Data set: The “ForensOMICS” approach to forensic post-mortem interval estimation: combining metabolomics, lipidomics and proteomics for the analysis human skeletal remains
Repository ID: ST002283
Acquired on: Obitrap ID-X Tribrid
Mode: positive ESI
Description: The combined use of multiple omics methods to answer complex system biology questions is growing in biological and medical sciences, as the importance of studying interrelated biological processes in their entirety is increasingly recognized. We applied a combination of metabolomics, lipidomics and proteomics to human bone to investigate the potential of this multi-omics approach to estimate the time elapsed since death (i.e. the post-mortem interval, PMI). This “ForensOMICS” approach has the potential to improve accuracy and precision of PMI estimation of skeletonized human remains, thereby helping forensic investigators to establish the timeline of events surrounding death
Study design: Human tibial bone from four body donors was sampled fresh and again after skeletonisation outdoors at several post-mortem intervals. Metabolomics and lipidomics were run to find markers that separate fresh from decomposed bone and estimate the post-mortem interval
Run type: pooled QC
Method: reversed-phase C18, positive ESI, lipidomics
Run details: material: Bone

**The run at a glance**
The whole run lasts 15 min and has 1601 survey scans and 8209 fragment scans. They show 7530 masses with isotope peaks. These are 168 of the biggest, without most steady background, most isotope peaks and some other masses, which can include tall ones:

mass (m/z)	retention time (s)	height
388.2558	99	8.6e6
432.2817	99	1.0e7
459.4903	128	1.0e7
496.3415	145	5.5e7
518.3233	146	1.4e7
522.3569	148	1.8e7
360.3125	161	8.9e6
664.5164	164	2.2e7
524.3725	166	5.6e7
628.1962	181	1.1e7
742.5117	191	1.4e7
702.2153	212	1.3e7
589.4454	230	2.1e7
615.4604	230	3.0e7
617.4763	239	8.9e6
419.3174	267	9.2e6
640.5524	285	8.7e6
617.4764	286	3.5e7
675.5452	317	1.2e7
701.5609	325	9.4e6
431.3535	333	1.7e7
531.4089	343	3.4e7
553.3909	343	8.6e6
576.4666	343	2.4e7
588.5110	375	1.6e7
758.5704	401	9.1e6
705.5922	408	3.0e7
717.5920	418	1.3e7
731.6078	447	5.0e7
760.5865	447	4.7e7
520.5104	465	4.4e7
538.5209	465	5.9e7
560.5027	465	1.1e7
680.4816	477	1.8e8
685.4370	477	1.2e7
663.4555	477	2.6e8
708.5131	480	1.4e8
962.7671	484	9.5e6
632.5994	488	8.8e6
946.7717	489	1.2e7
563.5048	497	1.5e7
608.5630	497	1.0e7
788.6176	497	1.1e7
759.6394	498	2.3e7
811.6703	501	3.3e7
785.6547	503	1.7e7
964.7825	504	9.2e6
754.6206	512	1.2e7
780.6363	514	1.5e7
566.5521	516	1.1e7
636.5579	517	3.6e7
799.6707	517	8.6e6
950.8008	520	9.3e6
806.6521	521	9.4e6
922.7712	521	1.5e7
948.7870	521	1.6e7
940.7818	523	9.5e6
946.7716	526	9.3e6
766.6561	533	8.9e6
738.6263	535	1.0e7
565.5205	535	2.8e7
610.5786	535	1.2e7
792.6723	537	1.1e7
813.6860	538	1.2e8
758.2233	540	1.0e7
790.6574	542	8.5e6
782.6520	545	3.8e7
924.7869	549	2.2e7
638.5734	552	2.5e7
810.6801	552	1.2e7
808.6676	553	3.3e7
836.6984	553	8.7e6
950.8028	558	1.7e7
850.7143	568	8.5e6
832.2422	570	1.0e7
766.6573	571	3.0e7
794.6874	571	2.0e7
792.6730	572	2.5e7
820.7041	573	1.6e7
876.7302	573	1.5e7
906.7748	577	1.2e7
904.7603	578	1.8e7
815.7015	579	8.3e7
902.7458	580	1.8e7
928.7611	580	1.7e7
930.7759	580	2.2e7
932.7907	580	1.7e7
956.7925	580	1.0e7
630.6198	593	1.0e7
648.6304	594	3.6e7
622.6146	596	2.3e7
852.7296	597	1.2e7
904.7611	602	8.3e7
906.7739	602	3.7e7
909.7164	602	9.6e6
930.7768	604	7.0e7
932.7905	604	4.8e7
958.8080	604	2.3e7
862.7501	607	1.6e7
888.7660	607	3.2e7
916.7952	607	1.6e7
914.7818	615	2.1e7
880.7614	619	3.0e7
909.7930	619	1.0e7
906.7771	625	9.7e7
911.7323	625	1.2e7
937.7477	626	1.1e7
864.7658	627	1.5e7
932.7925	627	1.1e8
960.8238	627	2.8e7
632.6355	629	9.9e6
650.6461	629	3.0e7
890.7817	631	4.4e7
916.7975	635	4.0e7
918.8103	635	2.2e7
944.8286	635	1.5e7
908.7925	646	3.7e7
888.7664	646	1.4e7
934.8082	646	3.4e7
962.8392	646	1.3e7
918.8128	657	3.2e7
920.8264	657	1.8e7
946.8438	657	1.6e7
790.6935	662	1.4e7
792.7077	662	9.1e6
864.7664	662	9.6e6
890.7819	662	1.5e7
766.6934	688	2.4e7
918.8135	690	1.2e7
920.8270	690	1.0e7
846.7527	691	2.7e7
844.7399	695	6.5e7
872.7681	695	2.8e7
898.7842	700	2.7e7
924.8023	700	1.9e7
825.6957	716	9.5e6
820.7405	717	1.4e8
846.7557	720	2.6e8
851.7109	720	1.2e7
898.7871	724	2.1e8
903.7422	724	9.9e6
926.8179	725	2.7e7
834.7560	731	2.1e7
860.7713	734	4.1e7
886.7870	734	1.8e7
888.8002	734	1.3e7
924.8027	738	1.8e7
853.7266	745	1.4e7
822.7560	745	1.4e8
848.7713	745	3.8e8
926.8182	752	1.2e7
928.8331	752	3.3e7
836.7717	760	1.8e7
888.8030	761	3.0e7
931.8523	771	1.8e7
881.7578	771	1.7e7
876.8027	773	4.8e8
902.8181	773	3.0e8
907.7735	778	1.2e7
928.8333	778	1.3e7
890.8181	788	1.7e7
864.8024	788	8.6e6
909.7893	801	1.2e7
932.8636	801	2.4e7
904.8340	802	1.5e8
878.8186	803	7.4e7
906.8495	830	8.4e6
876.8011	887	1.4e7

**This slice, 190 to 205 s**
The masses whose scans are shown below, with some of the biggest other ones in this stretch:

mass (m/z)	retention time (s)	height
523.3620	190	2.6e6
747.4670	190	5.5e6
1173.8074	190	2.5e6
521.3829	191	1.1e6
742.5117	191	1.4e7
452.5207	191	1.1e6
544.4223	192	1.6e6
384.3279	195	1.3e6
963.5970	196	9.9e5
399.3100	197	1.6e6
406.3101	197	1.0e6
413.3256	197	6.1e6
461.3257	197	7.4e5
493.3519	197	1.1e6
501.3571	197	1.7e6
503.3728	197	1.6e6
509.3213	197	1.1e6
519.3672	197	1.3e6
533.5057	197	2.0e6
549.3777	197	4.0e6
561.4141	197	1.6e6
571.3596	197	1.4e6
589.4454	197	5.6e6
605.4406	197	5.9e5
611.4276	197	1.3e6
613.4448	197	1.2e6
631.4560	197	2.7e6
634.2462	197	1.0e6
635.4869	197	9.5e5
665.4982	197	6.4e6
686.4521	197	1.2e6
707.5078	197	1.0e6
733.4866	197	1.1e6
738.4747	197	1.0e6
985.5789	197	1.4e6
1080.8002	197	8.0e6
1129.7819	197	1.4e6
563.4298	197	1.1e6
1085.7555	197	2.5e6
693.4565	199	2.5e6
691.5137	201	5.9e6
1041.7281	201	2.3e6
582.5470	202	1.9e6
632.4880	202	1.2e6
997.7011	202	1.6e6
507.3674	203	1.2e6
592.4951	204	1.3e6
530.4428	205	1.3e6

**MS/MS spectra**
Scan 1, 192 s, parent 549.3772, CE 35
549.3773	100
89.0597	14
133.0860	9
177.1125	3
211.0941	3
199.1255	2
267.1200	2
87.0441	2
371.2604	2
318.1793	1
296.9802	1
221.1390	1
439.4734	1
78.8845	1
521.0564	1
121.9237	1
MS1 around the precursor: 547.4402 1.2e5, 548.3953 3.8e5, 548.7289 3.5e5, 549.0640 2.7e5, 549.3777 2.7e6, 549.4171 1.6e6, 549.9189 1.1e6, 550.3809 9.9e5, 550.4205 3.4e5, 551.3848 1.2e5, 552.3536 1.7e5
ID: Ion formula probably C30H54NaO7+. The spectrum may be mixed.
Peak assignments: 87.0441 C4H7O2+ | 211.0941 C9H16NaO4+ | 267.1200 C12H20NaO5+ | 318.1793 C17H27NaO4+• | 549.3773 C30H54NaO7+ (precursor)

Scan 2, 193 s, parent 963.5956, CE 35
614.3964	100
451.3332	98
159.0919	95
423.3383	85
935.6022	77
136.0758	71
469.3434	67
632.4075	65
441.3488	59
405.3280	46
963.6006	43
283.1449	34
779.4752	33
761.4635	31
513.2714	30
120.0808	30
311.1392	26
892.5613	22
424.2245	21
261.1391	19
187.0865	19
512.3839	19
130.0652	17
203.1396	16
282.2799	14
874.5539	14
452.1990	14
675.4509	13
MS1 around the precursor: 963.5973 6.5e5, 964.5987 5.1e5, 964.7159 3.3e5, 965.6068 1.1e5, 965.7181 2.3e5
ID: Mass differences fit CO to 935.6022. Fragments with one fitting formula: 159.0919 C10H11N2+, 136.0758 C8H10NO+, 130.0652 C9H8N+, 120.0808 C8H10N+. No confident formula. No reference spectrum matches.

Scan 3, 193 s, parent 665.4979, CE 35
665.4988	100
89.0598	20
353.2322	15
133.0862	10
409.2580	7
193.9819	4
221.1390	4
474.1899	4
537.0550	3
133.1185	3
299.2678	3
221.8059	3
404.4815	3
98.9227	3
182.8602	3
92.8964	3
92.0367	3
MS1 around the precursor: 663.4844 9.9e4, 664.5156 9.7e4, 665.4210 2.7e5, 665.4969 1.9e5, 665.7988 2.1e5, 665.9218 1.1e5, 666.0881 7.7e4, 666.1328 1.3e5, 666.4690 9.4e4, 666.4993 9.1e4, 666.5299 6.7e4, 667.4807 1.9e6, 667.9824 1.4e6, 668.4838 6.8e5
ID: Likely formula C37H70O8 ([M+Na]+, ion C37H70NaO8+). This scan alone may not settle the call. Estimated probability 0.78. The spectrum may be mixed.
Peak assignments: 353.2322 C20H33O5+ | 409.2580 C21H38NaO6+ | 665.4988 C37H70NaO8+ (precursor)

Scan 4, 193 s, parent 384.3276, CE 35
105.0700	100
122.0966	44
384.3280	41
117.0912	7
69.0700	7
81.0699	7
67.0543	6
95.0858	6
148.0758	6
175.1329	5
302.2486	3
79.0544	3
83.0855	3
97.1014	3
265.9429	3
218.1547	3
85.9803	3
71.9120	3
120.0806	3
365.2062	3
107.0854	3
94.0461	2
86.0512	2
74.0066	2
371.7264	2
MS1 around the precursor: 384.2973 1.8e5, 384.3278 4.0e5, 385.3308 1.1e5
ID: Likely formula C26H41NO ([M+H]+, ion C26H42NO+). Estimated probability 0.72. Likely class: Fatty Acyls.
Peak assignments: 67.0543 C5H7+ | 69.0700 C5H9+ | 81.0699 C6H9+ | 95.0858 C7H11+ | 105.0700 C8H9+ | 122.0966 C8H12N+ | 148.0758 C9H10NO+ | 384.3280 C26H42NO+ (precursor)

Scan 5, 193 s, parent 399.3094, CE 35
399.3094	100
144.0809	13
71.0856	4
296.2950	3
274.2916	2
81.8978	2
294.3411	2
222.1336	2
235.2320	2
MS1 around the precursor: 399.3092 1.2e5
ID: Fragments with one fitting formula: 144.0809 C10H10N+, 71.0856 C5H11+. No confident formula. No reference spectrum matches.

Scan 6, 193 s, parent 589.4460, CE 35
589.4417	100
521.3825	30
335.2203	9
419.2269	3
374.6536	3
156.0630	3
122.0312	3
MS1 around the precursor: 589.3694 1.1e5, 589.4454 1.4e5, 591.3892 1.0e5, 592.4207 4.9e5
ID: Mass differences fit C5H8 to 521.3825. Tentative formulas, best first: C36H61O6+, score 0.13. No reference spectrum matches.

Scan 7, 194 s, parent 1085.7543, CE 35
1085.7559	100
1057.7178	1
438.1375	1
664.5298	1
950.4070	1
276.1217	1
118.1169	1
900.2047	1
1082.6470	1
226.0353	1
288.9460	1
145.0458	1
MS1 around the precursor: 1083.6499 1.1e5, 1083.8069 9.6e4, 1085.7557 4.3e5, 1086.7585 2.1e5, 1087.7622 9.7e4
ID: Ion formula probably C54H110NaO19+. This ion alone may not settle the call.

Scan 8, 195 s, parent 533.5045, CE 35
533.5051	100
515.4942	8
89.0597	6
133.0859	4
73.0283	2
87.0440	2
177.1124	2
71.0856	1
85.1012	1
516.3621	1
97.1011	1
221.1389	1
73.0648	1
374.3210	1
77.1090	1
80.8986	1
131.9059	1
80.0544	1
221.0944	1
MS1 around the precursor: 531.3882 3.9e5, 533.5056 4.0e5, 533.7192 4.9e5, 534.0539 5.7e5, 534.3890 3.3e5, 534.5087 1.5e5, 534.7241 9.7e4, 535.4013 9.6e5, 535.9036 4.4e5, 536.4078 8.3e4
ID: Ion formula probably C34H65N2O2+. This scan alone may not settle the call. Estimated probability 0.75. The spectrum may be mixed.
Peak assignments: 71.0856 C5H11+ | 73.0283 C3H5O2+ | 73.0648 C4H9O+ | 85.1012 C6H13+ | 87.0440 C4H7O2+ | 97.1011 C7H13+ | 515.4942 C34H63N2O+ (H2O lost) | 533.5051 C34H65N2O2+ (precursor)

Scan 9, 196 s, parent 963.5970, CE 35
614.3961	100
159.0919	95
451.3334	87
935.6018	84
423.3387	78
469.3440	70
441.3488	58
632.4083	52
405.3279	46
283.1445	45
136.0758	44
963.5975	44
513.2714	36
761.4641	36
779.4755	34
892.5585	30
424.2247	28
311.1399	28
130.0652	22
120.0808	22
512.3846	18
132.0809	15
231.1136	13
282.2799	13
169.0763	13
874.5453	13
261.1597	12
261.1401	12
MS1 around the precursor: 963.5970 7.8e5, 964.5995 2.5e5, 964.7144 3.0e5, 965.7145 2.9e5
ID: Mass differences fit CO to 935.6018. Fragments with one fitting formula: 159.0919 C10H11N2+, 136.0758 C8H10NO+, 132.0809 C9H10N+, 130.0652 C9H8N+, 120.0808 C8H10N+. No confident formula. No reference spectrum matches.

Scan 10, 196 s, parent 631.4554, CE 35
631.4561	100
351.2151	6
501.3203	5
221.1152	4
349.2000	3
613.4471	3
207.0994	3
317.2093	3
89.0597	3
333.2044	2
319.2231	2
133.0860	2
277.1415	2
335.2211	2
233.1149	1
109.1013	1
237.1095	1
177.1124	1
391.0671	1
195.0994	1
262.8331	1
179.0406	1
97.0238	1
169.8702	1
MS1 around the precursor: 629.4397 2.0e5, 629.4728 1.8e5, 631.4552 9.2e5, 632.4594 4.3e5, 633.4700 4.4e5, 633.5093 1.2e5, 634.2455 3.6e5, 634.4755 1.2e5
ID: Likely formula C36H64O7 ([M+Na]+, ion C36H64NaO7+). Estimated probability 0.88. Likely class: Fatty Acyls.
Possible structures for C36H64O7 [M+Na]+ (probability): CCCCCCC(O)CC=CCCCCCCCC(=O)OOC(=O)C(=O)CCCCCCC=CCC(O)CCCCCC, p=10% | CCCCCCCCC1OC1CCCCCCCC(=O)OOC(=O)CCCCCCCC1OC1CC1OC1CCCCC (in silico), p=7% | something else, p=83%
Peak assignments: 109.1013 C8H13+ | 195.0994 C9H16NaO3+ | 207.0994 C10H16NaO3+ | 221.1152 C11H18NaO3+ | 233.1149 C12H18NaO3+ | 237.1095 C11H18NaO4+ | 277.1415 C14H22NaO4+ | 317.2093 C18H30NaO3+ | 319.2231 C18H32NaO3+ | 333.2044 C18H30NaO4+ | 335.2211 C20H31O4+ | 351.2151 C18H32NaO5+ | 501.3203 C28H46NaO6+ | 631.4561 C36H64NaO7+ (precursor)

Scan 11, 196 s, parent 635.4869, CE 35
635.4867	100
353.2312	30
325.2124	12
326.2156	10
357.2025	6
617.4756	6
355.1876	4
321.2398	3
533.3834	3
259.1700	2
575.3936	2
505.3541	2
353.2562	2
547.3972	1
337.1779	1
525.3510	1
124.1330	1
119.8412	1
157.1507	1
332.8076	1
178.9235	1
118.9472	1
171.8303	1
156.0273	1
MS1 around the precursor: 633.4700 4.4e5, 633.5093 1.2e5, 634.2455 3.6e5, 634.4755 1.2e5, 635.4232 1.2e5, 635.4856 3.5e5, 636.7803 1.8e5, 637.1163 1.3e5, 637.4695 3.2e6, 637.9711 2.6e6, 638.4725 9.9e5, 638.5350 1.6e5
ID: Ion formula probably C36H68NaO7+.
Peak assignments: 259.1700 C17H23O2+ | 321.2398 C18H34NaO3+ | 533.3834 C30H54NaO6+ | 547.3972 C31H56NaO6+ (C5H12O lost) | 617.4756 C36H66NaO6+ (H2O lost) | 635.4867 C36H68NaO7+ (precursor)

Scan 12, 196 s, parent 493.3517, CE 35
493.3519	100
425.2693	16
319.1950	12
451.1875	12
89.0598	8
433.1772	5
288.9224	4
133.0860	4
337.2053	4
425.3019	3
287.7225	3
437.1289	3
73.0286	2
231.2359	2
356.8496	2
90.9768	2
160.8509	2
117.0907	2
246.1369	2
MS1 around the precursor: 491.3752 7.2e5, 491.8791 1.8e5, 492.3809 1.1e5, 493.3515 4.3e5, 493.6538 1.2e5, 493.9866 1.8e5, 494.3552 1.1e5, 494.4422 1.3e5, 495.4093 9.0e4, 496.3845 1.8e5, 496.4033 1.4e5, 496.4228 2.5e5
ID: Fragments with one fitting formula: 89.0598 C4H9O2+, 73.0286 C3H5O2+. No confident formula. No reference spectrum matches.

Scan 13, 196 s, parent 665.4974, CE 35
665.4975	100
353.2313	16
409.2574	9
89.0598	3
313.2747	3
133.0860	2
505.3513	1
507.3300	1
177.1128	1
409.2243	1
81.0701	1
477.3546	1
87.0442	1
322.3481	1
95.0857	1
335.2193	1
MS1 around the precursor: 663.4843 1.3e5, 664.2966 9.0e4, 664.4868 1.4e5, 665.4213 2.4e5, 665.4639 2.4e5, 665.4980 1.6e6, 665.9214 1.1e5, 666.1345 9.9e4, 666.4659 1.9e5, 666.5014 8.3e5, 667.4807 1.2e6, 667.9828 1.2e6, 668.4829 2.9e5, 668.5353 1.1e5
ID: Likely formula C37H70O8 ([M+Na]+, ion C37H70NaO8+). Estimated probability 0.84.
Peak assignments: 81.0701 C6H9+ | 87.0442 C4H7O2+ | 313.2747 C19H37O3+ | 409.2574 C21H38NaO6+ | 477.3546 C27H50NaO5+ | 505.3513 C28H50NaO6+ | 507.3300 C27H48NaO7+ | 665.4975 C37H70NaO8+ (precursor)

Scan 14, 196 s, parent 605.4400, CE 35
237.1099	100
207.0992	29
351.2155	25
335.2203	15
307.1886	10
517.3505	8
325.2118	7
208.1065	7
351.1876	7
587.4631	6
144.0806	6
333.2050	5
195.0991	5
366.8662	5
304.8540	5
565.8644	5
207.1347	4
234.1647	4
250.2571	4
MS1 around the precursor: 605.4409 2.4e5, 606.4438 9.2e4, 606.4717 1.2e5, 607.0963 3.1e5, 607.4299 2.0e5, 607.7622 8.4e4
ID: Fragments with one fitting formula: 144.0806 C10H10N+. No confident formula. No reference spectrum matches.

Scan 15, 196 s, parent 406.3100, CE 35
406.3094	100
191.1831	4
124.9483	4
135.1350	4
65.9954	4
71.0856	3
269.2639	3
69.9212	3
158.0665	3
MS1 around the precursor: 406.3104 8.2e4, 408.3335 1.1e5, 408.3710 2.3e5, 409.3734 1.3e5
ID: Appears at about the same time as scan 4, and the two masses fit one molecule, C26H41NO, as [M+H]+ there and [M+Na]+ here. So this ion is probably C26H41NNaO+.

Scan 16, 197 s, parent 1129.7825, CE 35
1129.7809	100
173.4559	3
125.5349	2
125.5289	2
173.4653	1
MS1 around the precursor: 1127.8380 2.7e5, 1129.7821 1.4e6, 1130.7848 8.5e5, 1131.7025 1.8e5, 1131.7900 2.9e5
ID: Ion formula probably C56H114NaO20+. This ion alone may not settle the call.

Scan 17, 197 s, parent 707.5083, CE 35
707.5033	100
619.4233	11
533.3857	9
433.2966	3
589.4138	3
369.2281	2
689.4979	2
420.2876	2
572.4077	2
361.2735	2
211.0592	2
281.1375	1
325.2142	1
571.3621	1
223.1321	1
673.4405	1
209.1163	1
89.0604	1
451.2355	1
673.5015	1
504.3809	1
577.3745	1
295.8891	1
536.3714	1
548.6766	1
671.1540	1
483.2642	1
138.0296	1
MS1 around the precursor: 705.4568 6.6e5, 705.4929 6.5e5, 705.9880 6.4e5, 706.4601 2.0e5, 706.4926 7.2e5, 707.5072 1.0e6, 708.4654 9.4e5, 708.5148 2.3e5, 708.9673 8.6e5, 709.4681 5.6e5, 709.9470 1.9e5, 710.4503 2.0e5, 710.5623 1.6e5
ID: Mass differences fit H2O to 689.4979. Fragments with one fitting formula: 138.0296 C5H4N3O2+, 89.0604 C4H9O2+. No confident formula. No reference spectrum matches.

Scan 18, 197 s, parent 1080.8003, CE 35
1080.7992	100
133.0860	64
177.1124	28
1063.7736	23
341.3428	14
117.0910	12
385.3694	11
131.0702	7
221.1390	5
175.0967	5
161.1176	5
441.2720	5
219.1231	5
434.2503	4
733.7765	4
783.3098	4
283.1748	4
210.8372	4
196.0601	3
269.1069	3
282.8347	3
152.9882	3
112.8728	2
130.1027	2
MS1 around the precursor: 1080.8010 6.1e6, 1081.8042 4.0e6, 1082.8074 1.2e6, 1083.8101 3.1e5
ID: [M+NH4]+ of C54H110O19; a weak lead is CCCCCCCCCCCCCCCCCCOCCOCCOCCOCCOCCOCCOCCOCCOCCOCCOCCOCCOCCOCCOCCOCCOCCOCCO or something close to it. Estimated probability 0.52. Likely class: Organooxygen compounds.
Possible structures for C54H110O19 [M+NH4]+ (probability): CCCCCCCCCCCCCCCCCCOCCOCCOCCOCCOCCOCCOCCOCCOCCOCCOCCOCCOCCOCCOCCOCCOCCOCCO, p=39% | CCCCCCCCCCCCCCCCC(C)OCCOCCOCCOCCOCCOCCOCCOCCOCCOCCOCCOCCOCCOCCOCCOCCOCCOCCO (in silico), p=3% | something else, p=58%
Peak assignments: 117.0910 C6H13O2+ | 131.0702 C6H11O3+ | 161.1176 C8H17O3+ | 175.0967 C8H15O4+ | 196.0601 C9H10NO4+ | 219.1231 C10H19O5+ | 221.1390 C10H21O5+ | 283.1748 C12H27O7+ | 341.3428 C22H45O2+ | 385.3694 C24H49O3+ | 1063.7736 C54H111O19+ (NH3 lost) | 1080.7992 C54H114NO19+ (precursor)

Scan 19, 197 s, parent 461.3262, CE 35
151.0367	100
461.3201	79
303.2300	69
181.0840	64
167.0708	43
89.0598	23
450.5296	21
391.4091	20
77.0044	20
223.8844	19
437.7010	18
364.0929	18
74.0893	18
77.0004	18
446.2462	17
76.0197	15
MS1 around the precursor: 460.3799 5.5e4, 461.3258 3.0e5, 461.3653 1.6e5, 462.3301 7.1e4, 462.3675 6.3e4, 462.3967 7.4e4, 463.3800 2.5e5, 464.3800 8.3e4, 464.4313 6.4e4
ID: Fragments with one fitting formula: 167.0708 C9H11O3+, 89.0598 C4H9O2+. No confident formula. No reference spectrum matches.

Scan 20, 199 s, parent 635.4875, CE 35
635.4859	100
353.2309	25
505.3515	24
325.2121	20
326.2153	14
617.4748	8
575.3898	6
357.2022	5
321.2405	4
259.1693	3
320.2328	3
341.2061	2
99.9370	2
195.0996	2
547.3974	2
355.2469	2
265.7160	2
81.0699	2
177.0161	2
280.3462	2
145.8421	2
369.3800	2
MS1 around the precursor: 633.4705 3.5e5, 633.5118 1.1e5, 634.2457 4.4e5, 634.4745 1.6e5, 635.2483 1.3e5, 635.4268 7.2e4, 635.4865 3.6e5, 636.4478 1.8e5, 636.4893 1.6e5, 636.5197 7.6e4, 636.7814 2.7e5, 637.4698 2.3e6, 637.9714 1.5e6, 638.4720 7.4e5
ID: Ion formula probably C36H68NaO7+.
Peak assignments: 81.0699 C6H9+ | 195.0996 C9H16NaO3+ | 259.1693 C17H23O2+ | 321.2405 C18H34NaO3+ | 505.3515 C28H50NaO6+ | 547.3974 C31H56NaO6+ (C5H12O lost) | 617.4748 C36H66NaO6+ (H2O lost) | 635.4859 C36H68NaO7+ (precursor)

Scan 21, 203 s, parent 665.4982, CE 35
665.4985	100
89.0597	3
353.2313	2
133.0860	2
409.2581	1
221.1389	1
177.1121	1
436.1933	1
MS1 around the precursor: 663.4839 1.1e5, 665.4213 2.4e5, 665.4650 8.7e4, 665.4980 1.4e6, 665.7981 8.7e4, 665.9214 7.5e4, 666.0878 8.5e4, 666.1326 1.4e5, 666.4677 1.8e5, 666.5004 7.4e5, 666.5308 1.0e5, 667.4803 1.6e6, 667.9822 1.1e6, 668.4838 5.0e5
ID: Likely formula C37H70O8 ([M+Na]+, ion C37H70NaO8+). This scan alone may not settle the call. Estimated probability 0.78.

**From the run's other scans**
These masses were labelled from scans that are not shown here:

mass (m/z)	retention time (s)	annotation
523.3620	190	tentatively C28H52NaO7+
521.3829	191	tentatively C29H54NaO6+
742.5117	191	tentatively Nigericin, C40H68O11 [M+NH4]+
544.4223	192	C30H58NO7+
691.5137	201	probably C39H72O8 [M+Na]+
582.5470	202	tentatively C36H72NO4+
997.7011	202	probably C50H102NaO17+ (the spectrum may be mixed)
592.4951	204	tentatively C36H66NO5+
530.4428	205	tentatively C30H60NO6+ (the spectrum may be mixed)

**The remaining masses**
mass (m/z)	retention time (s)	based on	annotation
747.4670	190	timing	probably [M+Na]+ of the molecule that gives 742.5117 (tentatively Nigericin)
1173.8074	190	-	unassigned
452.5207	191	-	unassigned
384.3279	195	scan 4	probably C26H41NO [M+H]+
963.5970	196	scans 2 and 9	unassigned
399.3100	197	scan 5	unassigned
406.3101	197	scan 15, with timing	probably [M+Na]+ of the molecule that gives 384.3279 (C26H41NO)
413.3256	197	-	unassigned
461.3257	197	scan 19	unassigned
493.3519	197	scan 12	unassigned
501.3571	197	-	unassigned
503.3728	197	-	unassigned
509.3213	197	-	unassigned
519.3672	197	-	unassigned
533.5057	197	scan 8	tentatively C34H65N2O2+ (the spectrum may be mixed)
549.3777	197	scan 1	tentatively C30H54NaO7+ (the spectrum may be mixed)
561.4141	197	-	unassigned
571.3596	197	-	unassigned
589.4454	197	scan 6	unassigned
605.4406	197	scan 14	unassigned
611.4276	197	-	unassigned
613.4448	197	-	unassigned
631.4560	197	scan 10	probably C36H64O7 [M+Na]+
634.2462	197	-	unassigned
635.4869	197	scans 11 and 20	tentatively C36H68NaO7+
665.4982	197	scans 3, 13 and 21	probably C37H70O8 [M+Na]+ (the spectrum may be mixed)
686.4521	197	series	probably an ethoxylated polymer, one of a series 44.026 Da apart in neutral mass
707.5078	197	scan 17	unassigned
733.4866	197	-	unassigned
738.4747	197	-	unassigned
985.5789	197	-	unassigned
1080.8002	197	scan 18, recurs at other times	tentatively CCCCCCCCCCCCCCCCCCOCCOCCOCCOCCOCCOCCOCCOCCOCCOCCOCCOCCOCCOCCOCCOCCOCCOCCO or an isomer, C54H110O19 [M+NH4]+, usually a lab contaminant (perhaps background, or a peak's tail)
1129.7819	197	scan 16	tentatively C56H114NaO20+
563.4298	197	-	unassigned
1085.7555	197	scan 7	tentatively C54H110NaO19+
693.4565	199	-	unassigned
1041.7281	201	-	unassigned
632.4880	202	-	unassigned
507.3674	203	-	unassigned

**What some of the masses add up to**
- At 191 s, 2 masses probably come from one molecule, tentatively Nigericin (C40H68O11): 742.5117 [M+NH4]+ and 747.4670 [M+Na]+.
- At 195 s, 2 masses probably come from one molecule, C26H41NO: 384.3279 [M+H]+ and 406.3101 [M+Na]+.